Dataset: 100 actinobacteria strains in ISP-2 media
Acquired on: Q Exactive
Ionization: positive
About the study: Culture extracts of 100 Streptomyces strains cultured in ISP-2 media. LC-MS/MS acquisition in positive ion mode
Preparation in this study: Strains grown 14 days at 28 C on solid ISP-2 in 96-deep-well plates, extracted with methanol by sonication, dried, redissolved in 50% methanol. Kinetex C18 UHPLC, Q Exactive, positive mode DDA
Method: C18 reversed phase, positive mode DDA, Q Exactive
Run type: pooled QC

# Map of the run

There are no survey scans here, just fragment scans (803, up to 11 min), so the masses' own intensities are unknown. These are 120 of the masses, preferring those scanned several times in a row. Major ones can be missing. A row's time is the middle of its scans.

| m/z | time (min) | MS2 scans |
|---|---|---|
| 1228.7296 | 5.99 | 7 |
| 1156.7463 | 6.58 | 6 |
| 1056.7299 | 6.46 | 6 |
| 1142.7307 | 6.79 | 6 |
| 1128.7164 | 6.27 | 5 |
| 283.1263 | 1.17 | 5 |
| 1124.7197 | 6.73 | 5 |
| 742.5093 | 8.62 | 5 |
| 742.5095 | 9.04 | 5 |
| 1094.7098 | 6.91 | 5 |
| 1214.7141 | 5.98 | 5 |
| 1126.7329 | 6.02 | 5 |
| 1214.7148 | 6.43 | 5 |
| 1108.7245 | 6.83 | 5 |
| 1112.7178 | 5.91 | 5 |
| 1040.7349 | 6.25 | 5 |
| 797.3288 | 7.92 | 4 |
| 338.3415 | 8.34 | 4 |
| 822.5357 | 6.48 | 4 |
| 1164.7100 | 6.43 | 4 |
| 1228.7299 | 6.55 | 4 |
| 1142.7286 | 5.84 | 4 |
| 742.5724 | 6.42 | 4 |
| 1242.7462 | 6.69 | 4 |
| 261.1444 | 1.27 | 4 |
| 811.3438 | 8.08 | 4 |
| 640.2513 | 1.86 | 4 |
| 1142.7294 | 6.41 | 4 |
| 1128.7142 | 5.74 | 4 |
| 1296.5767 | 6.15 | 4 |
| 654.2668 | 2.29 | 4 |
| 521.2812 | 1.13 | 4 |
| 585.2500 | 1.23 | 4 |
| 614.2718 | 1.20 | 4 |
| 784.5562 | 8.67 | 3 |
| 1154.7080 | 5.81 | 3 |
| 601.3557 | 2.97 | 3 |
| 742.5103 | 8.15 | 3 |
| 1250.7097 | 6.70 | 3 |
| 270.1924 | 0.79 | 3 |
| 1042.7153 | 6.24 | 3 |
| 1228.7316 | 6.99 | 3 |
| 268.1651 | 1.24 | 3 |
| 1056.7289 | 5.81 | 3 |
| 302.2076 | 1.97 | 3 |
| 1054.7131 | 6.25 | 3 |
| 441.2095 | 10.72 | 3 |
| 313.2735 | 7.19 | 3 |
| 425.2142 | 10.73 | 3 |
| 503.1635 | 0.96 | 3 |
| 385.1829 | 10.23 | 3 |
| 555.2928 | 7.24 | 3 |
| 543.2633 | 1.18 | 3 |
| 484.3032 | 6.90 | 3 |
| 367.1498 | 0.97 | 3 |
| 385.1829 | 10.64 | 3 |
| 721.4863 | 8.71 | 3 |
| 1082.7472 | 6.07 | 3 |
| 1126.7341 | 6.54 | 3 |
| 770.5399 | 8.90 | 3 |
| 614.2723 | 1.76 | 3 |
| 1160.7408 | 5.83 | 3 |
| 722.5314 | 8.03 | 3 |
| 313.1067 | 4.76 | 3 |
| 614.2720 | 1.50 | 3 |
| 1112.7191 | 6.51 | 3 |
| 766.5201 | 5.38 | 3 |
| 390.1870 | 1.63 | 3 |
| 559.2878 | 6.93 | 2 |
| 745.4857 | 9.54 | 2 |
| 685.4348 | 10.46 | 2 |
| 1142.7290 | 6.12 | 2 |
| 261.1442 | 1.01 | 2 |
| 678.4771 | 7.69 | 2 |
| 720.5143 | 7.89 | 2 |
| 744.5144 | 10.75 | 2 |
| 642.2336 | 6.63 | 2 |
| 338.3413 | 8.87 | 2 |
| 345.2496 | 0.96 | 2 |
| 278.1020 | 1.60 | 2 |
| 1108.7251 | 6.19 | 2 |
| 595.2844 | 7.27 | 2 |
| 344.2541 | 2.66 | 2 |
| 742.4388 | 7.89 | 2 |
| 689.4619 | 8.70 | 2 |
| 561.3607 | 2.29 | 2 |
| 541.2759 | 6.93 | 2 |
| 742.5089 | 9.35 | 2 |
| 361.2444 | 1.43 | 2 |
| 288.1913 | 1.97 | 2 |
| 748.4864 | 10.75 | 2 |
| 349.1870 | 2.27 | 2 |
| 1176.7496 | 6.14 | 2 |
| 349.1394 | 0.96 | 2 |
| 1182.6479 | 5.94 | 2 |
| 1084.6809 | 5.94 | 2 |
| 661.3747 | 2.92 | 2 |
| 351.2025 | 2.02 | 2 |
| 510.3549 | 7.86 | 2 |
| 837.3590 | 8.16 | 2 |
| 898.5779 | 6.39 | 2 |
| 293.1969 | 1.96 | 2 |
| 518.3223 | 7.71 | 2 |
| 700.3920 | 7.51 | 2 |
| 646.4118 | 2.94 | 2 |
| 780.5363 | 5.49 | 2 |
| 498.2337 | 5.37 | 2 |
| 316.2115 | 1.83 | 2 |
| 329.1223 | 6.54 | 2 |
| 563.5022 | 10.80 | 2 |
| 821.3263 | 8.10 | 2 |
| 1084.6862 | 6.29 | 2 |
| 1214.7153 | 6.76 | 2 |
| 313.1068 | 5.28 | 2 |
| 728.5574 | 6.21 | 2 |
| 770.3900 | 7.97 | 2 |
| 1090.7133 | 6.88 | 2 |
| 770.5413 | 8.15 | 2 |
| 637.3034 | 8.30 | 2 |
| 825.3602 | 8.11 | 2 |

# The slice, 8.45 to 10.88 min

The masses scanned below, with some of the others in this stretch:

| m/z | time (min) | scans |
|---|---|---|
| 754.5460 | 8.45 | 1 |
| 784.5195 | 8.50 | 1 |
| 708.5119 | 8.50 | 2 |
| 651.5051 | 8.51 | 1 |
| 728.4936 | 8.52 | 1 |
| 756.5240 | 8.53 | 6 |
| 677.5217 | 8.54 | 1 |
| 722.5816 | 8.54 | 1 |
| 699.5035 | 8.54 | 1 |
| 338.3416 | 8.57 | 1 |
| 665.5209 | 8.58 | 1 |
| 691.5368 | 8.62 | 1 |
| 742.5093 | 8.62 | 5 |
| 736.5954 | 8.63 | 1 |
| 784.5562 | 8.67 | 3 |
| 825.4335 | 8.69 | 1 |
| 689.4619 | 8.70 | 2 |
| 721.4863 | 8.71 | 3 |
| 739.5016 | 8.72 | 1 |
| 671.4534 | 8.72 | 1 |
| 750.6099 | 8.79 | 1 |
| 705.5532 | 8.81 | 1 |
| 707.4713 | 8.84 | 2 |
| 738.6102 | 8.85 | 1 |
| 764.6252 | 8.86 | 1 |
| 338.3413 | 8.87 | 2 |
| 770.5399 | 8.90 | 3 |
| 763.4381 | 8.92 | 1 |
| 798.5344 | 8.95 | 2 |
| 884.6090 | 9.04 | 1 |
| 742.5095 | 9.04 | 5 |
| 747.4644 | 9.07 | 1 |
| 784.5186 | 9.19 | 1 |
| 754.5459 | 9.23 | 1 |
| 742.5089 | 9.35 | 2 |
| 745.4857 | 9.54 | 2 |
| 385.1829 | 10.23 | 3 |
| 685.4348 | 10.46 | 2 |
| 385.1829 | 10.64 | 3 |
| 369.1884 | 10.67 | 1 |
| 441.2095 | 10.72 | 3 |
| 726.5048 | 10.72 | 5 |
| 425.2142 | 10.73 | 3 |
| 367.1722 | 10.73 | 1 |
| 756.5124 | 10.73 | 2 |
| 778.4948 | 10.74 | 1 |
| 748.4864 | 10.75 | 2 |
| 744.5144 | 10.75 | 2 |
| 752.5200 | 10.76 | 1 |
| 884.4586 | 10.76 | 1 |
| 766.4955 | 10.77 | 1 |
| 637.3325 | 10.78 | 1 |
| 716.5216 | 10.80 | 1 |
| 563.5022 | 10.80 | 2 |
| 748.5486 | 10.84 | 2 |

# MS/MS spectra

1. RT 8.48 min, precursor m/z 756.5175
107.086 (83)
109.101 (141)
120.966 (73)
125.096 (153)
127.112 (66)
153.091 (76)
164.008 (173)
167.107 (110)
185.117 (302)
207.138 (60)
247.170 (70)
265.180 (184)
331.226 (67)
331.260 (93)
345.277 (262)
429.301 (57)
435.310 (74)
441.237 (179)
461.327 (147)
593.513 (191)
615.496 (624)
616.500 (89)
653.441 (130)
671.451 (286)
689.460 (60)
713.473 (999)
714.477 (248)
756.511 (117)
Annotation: A weak lead: PE 34:1;O, C39H76NO9P, [M+Na]+. This scan alone may not settle the call. Confidence 0.55.

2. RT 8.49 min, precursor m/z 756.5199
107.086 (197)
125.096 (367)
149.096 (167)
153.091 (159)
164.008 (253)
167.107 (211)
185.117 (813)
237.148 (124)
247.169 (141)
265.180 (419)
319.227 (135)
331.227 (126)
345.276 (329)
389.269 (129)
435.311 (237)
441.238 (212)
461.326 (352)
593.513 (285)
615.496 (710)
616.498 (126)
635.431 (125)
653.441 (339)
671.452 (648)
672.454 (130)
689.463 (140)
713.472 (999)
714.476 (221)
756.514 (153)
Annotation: Fragments with one fitting formula: 167.107 C10H15O2+, 153.091 C9H13O2+, 149.096 C10H13O+, 125.096 C8H13O+, 107.086 C8H11+.

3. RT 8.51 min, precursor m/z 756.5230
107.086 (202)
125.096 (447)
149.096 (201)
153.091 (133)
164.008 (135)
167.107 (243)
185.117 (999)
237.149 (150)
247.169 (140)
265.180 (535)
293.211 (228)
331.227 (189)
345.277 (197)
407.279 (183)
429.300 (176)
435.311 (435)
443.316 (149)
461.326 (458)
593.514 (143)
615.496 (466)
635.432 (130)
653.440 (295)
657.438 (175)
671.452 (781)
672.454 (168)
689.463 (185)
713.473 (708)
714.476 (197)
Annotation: Ion formula probably C41H74NO11+. This scan alone may not settle the call. Confidence 0.61.

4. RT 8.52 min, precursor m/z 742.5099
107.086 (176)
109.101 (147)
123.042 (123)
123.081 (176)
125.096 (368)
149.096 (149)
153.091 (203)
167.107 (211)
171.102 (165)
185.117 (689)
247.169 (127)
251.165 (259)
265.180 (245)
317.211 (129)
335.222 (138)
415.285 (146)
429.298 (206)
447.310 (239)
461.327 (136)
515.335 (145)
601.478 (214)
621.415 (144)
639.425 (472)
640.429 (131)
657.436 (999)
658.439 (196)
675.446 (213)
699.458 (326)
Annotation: [M+NH4]+ of C40H68O11; a weak lead is Nigericin, COC1CC(CC2CCC(C)C(C(C)C(=O)O)O2)OC2(OC(C)(C3CCC(C)(C4OC(C5OC(O)(CO)C(C)CC5C)CC4C)O3)CC2C)C1C or something close to it. This scan alone may not settle the call. Confidence 0.64.

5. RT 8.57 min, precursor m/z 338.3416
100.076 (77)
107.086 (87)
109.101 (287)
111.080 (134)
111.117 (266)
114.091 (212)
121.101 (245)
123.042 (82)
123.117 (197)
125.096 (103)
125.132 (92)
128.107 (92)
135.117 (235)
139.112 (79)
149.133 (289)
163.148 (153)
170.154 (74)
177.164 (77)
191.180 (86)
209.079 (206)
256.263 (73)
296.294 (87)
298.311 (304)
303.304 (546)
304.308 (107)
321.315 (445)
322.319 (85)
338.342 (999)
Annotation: Level 3: C22H43NO | [M+H]+ | FA 22:1 amide or isomer. Compound class: fatty acid amide.

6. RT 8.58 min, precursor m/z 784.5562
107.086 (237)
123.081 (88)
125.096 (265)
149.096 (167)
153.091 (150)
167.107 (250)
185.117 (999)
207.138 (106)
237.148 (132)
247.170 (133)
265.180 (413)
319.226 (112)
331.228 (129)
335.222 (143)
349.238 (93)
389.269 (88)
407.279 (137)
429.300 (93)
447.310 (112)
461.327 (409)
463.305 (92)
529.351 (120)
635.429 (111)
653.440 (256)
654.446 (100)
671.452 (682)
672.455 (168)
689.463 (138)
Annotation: Assigned product ions: 671.452 C40H63O8+, 185.117 C10H17O3+. C43H78NO11+; most likely C43H74O11 as [M+NH4]+. No structure assigned. Confidence 0.92.

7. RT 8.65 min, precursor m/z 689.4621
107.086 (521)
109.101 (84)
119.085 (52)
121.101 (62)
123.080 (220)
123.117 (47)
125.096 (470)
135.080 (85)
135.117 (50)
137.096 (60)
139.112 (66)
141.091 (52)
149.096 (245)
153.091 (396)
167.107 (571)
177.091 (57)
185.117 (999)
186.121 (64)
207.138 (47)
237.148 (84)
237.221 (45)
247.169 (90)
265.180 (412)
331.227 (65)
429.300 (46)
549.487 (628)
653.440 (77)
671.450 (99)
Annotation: Elutes with scan 4, and the two masses fit one molecule, C40H68O11, as [M+NH4]+ there and [M+H-2H2O]+ here. The ion is then C40H65O9+.

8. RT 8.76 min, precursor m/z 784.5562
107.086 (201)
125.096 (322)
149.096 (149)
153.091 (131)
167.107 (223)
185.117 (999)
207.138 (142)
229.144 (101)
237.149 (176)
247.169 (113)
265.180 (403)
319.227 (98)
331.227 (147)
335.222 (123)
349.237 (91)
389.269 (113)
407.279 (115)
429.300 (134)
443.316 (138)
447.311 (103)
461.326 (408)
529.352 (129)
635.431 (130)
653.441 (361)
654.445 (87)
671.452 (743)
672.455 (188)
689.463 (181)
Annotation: Assigned ions: 671.452 C40H63O8+, 461.326 C28H45O5+, 185.117 C10H17O3+. C43H78NO11+; most likely C43H74O11 as [M+NH4]+. No structure assigned. Confidence 0.92.

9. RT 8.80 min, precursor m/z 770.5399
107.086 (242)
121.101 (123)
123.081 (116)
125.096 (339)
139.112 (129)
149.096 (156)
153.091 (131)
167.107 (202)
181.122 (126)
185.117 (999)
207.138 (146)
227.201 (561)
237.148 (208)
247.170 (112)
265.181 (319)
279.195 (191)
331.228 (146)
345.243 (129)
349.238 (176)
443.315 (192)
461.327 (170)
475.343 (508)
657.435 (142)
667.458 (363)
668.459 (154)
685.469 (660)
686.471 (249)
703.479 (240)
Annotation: C42H76NO11+; most likely C42H72O11 as [M+NH4]+. No structure assigned. Confidence 0.92.

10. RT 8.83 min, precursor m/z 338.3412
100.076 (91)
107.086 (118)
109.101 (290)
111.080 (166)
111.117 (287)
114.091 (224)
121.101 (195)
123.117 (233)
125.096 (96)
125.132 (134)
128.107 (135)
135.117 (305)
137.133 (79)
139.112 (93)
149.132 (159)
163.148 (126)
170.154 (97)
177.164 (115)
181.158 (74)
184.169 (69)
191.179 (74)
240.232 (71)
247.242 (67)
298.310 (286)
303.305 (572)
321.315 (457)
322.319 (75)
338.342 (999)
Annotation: [M+H]+ of C22H43NO. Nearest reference: FA 22:1 amide; the fit is partial. The chain is known only by its carbons and double bonds. (fatty acid amide)

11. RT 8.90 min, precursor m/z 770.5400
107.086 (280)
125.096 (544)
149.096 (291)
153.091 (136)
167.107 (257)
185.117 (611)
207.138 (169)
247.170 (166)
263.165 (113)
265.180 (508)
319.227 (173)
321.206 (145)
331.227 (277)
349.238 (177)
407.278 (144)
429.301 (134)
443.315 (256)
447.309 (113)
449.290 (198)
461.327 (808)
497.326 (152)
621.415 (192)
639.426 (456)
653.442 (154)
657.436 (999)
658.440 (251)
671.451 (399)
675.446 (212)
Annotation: Assigned ions: 657.436 C39H61O8+, 461.327 C28H45O5+. C42H76NO11+; most likely C42H72O11 as [M+NH4]+. No structure assigned. Confidence 0.93.

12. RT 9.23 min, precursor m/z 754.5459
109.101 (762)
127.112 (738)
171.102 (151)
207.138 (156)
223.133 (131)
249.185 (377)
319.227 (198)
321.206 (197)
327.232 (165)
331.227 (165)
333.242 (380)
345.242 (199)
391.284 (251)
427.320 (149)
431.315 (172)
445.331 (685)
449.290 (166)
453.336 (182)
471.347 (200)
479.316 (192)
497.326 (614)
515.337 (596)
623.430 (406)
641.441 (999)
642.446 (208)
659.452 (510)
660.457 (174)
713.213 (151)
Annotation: Assigned ions: 641.441 C39H61O7+, 109.101 C8H13+. C42H76NO10+; most likely C42H72O10 as [M+NH4]+. No structure assigned. Confidence 0.97.

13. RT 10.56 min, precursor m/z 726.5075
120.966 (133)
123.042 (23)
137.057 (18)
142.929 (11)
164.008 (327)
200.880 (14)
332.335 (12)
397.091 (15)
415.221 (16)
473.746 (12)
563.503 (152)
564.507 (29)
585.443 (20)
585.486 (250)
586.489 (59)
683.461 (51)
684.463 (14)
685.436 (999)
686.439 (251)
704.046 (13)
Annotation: Ion formula probably C38H74NNaO8P+. Much of the strong signal is not assigned to this ion.

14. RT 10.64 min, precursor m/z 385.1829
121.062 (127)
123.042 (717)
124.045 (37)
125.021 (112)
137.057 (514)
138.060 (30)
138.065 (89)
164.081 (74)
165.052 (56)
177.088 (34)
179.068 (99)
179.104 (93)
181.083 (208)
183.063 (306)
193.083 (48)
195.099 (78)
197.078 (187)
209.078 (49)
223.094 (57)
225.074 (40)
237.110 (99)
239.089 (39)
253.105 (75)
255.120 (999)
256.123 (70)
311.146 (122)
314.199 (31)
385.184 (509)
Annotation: Fragments: 255.120 C11H20NaO5+, 183.063 C7H12NaO4+, 137.057 C6H10NaO2+, 123.042 C5H8NaO2+. Ion formula probably C17H30NaO8+. Confidence 0.60.

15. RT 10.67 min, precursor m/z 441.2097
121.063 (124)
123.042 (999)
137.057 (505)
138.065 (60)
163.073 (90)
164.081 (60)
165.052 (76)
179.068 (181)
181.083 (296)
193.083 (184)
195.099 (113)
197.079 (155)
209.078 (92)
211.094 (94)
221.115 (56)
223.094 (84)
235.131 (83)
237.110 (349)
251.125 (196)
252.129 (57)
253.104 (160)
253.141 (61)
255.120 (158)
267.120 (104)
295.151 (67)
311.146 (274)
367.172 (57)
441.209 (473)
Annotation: Assigned product ions: 237.110 C11H18NaO4+, 181.083 C8H14NaO3+, 137.057 C6H10NaO2+, 123.042 C5H8NaO2+. C20H34NaO9+; most likely C20H34O9 as [M+Na]+. No structure assigned. Confidence 0.85.

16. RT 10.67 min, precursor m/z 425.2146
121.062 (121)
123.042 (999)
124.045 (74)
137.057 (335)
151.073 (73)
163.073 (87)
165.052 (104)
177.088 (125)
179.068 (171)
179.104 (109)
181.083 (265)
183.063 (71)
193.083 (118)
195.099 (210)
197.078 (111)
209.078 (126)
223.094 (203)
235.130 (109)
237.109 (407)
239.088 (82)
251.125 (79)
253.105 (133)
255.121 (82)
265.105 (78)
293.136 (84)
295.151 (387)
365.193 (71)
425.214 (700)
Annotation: Fragments: 237.109 C11H18NaO4+, 123.042 C5H8NaO2+. C20H34NaO8+; most likely C20H34O8 as [M+Na]+. No structure assigned. Confidence 0.90.

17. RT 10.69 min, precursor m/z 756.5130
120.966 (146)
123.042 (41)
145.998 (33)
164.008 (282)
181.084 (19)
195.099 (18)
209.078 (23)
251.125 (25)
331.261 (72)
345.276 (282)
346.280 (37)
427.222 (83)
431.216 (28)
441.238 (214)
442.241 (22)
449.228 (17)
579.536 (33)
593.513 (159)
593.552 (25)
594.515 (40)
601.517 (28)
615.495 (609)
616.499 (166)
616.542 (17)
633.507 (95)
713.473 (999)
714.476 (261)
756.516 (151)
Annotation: Probably PE 34:1;O, C39H76NO9P, as [M+Na]+. Confidence 0.74.

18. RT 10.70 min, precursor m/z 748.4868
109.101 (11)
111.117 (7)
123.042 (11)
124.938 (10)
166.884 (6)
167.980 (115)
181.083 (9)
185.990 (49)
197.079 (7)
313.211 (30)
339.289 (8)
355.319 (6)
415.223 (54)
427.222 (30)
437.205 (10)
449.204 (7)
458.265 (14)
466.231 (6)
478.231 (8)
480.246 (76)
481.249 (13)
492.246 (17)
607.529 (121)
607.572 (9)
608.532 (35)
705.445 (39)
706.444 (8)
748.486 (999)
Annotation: Fragments with one fitting formula: 111.117 C8H15+, 109.101 C8H13+.

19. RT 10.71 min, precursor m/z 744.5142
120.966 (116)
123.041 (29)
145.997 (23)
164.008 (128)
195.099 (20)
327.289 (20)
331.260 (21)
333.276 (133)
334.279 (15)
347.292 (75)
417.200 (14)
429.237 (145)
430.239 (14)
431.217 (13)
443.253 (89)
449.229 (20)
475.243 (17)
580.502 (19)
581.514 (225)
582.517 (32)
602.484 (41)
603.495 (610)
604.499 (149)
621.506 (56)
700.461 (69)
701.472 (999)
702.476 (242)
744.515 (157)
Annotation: A weak lead: PE 33:0;O, C38H76NO9P, [M+Na]+. Confidence 0.77.

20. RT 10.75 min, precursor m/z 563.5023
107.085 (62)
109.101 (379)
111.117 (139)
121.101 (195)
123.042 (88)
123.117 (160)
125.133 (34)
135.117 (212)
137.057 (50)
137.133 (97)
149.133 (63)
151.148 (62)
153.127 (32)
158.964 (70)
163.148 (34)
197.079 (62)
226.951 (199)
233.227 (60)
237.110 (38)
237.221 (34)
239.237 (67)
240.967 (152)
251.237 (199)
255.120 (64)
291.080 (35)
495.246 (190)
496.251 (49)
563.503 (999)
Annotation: Formula candidates: C36H67O4+ 0.14. Fragments with one fitting formula: 135.117 C10H15+, 123.117 C9H15+, 121.101 C9H13+, 111.117 C8H15+, 109.101 C8H13+.

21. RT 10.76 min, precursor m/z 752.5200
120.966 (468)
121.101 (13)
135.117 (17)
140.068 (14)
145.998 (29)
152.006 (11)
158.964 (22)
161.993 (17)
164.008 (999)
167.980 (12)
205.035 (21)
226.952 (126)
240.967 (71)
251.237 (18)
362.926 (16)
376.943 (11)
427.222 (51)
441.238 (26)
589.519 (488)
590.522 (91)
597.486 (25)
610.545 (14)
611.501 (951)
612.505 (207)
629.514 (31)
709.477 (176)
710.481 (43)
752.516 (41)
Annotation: C40H76NNaO8P+; most likely C40H76NO8P as [M+Na]+. No structure assigned. Confidence 0.94. Class: Glycerophospholipids.

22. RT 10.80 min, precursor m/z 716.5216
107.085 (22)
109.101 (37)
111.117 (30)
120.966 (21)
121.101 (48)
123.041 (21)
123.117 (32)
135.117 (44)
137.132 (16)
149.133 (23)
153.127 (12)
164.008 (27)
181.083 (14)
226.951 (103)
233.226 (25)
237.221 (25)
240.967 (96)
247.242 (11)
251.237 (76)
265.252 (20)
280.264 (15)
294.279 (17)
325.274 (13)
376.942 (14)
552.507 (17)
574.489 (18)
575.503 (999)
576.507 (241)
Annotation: Assigned product ions: 575.503 C37H67O4+, 251.237 C17H31O+, 135.117 C10H15+, 121.101 C9H13+. Level 3: PE 34:2 | C39H74NO8P | [M+H]+. Sum composition; the individual chains are not resolved.

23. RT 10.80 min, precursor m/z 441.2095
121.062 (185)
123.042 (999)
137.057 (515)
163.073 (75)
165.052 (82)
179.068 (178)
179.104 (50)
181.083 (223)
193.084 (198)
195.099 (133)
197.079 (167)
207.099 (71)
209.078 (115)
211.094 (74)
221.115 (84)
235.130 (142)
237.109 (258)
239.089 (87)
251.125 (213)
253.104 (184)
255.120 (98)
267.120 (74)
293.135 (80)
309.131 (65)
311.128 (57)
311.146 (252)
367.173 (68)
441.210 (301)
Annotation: C20H34NaO9+; most likely C20H34O9 as [M+Na]+. No structure assigned. Confidence 0.86.

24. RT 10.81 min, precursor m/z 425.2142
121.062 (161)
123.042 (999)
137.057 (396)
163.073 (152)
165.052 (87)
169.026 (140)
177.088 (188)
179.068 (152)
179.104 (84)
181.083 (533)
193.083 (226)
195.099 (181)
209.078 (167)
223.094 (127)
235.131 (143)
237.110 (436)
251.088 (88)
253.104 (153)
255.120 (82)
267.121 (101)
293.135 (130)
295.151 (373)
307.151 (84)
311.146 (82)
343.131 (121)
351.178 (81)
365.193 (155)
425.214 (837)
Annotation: Assigned ions: 181.083 C8H14NaO3+, 123.042 C5H8NaO2+. C20H34NaO8+; most likely C20H34O8 as [M+Na]+. No structure assigned. Confidence 0.91.

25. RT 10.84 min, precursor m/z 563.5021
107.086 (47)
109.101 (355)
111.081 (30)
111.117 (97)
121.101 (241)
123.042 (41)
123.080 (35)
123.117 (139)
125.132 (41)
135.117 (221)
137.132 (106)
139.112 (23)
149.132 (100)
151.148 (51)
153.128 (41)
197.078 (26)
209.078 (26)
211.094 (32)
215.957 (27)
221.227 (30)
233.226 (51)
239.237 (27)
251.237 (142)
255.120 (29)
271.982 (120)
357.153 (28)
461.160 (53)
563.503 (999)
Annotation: Formula candidates: C36H67O4+ 0.38. Fragments with one fitting formula: 137.132 C10H17+, 135.117 C10H15+, 123.117 C9H15+, 121.101 C9H13+, 109.101 C8H13+.

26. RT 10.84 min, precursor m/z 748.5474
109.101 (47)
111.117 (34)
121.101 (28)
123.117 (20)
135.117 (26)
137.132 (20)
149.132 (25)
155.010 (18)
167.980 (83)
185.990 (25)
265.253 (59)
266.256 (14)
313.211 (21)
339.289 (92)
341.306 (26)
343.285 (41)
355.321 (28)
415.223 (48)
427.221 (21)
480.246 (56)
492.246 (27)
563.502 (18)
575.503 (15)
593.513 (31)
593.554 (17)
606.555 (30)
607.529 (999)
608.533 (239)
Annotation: Ion formula probably C40H79NO9P+. Confidence 0.87. Class: Glycerophospholipids.

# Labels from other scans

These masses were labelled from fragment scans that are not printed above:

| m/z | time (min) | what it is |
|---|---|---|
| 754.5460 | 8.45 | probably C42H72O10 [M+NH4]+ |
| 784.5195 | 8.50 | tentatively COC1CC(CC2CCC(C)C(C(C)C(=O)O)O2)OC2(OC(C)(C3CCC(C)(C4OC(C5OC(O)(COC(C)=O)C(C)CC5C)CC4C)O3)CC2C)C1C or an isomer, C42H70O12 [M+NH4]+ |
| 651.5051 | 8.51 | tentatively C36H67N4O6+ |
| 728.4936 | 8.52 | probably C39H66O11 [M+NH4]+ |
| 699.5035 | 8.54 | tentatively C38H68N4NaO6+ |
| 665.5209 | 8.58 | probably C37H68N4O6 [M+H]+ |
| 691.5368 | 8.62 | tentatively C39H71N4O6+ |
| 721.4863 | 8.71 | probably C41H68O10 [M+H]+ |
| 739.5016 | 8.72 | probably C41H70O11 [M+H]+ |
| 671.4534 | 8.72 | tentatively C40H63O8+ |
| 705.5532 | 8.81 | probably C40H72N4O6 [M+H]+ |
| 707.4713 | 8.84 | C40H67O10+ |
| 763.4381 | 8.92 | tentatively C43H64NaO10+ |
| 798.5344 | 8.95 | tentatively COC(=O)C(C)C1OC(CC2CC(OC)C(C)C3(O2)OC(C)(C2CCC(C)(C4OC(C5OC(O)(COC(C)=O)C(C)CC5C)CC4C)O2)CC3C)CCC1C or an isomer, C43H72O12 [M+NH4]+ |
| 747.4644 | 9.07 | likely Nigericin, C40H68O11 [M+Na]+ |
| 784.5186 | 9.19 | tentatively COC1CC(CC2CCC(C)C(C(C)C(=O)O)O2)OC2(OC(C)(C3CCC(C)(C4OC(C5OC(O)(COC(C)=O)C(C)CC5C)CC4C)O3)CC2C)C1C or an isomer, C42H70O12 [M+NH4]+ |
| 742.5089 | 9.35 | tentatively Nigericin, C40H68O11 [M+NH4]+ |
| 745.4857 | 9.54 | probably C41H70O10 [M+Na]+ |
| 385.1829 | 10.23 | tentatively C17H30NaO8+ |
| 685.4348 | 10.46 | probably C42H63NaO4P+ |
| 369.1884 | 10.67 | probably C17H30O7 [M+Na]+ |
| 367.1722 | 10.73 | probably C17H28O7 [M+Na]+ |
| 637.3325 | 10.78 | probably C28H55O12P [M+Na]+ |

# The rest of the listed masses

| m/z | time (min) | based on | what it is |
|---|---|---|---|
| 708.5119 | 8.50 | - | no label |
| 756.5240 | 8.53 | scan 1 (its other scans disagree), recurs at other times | tentatively PE 34:1;O, C39H76NO9P [M+Na]+ (perhaps background, or a peak's tail) |
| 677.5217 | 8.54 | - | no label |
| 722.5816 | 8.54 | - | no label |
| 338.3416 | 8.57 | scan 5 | tentatively FA 22:1 amide or an isomer, C22H43NO [M+H]+, usually a lab contaminant |
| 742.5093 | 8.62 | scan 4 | tentatively Nigericin or an isomer, C40H68O11 [M+NH4]+ |
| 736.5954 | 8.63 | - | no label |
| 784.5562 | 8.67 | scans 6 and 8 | probably C43H74O11 [M+NH4]+ |
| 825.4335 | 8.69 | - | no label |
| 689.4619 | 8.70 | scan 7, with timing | probably [M+H-2H2O]+ of the molecule that gives 742.5093 (tentatively Nigericin or an isomer) |
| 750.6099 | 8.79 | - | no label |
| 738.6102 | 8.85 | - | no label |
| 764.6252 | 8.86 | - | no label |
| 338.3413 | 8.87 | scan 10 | tentatively FA 22:1 amide or an isomer, C22H43NO [M+H]+, usually a lab contaminant |
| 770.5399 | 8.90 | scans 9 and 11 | probably C42H72O11 [M+NH4]+ |
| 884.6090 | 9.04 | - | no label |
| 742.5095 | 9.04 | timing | probably [M+NH4]+ of the molecule that gives 747.4644 (likely Nigericin) |
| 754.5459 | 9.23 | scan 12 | probably C42H72O10 [M+NH4]+ |
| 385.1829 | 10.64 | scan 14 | tentatively C17H30NaO8+ |
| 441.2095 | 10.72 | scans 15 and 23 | probably C20H34O9 [M+Na]+ |
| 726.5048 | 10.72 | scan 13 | tentatively C38H74NNaO8P+ (the spectrum may be mixed) |
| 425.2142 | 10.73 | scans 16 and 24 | probably C20H34O8 [M+Na]+ |
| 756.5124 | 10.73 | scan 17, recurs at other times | likely PE 34:1;O, C39H76NO9P [M+Na]+ (perhaps background, or a peak's tail) |
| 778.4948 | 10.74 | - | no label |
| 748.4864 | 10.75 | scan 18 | no label |
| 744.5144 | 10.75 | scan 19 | tentatively PE 33:0;O, C38H76NO9P [M+Na]+ |
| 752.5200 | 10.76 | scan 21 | probably C40H76NO8P [M+Na]+ |
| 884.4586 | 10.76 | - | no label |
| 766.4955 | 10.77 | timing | probably [M+2Na-H]+ of the molecule that gives 744.5144 (tentatively PE 33:0;O) |
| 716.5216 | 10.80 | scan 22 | PE 34:2, C39H74NO8P [M+H]+ |
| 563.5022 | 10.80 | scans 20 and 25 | no label |
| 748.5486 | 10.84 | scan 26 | tentatively C40H79NO9P+ |

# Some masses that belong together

- At 8.62 min, 2 masses probably come from one molecule, tentatively Nigericin or an isomer (C40H68O11): 742.5093 [M+NH4]+ and 689.4619 [M+H-2H2O]+.
- At 9.07 min, 2 masses probably come from one molecule, likely Nigericin (C40H68O11): 747.4644 [M+Na]+ and 742.5095 [M+NH4]+.
- At 10.75 min, 2 masses probably come from one molecule, tentatively PE 33:0;O (C38H76NO9P): 744.5144 [M+Na]+ and 766.4955 [M+2Na-H]+.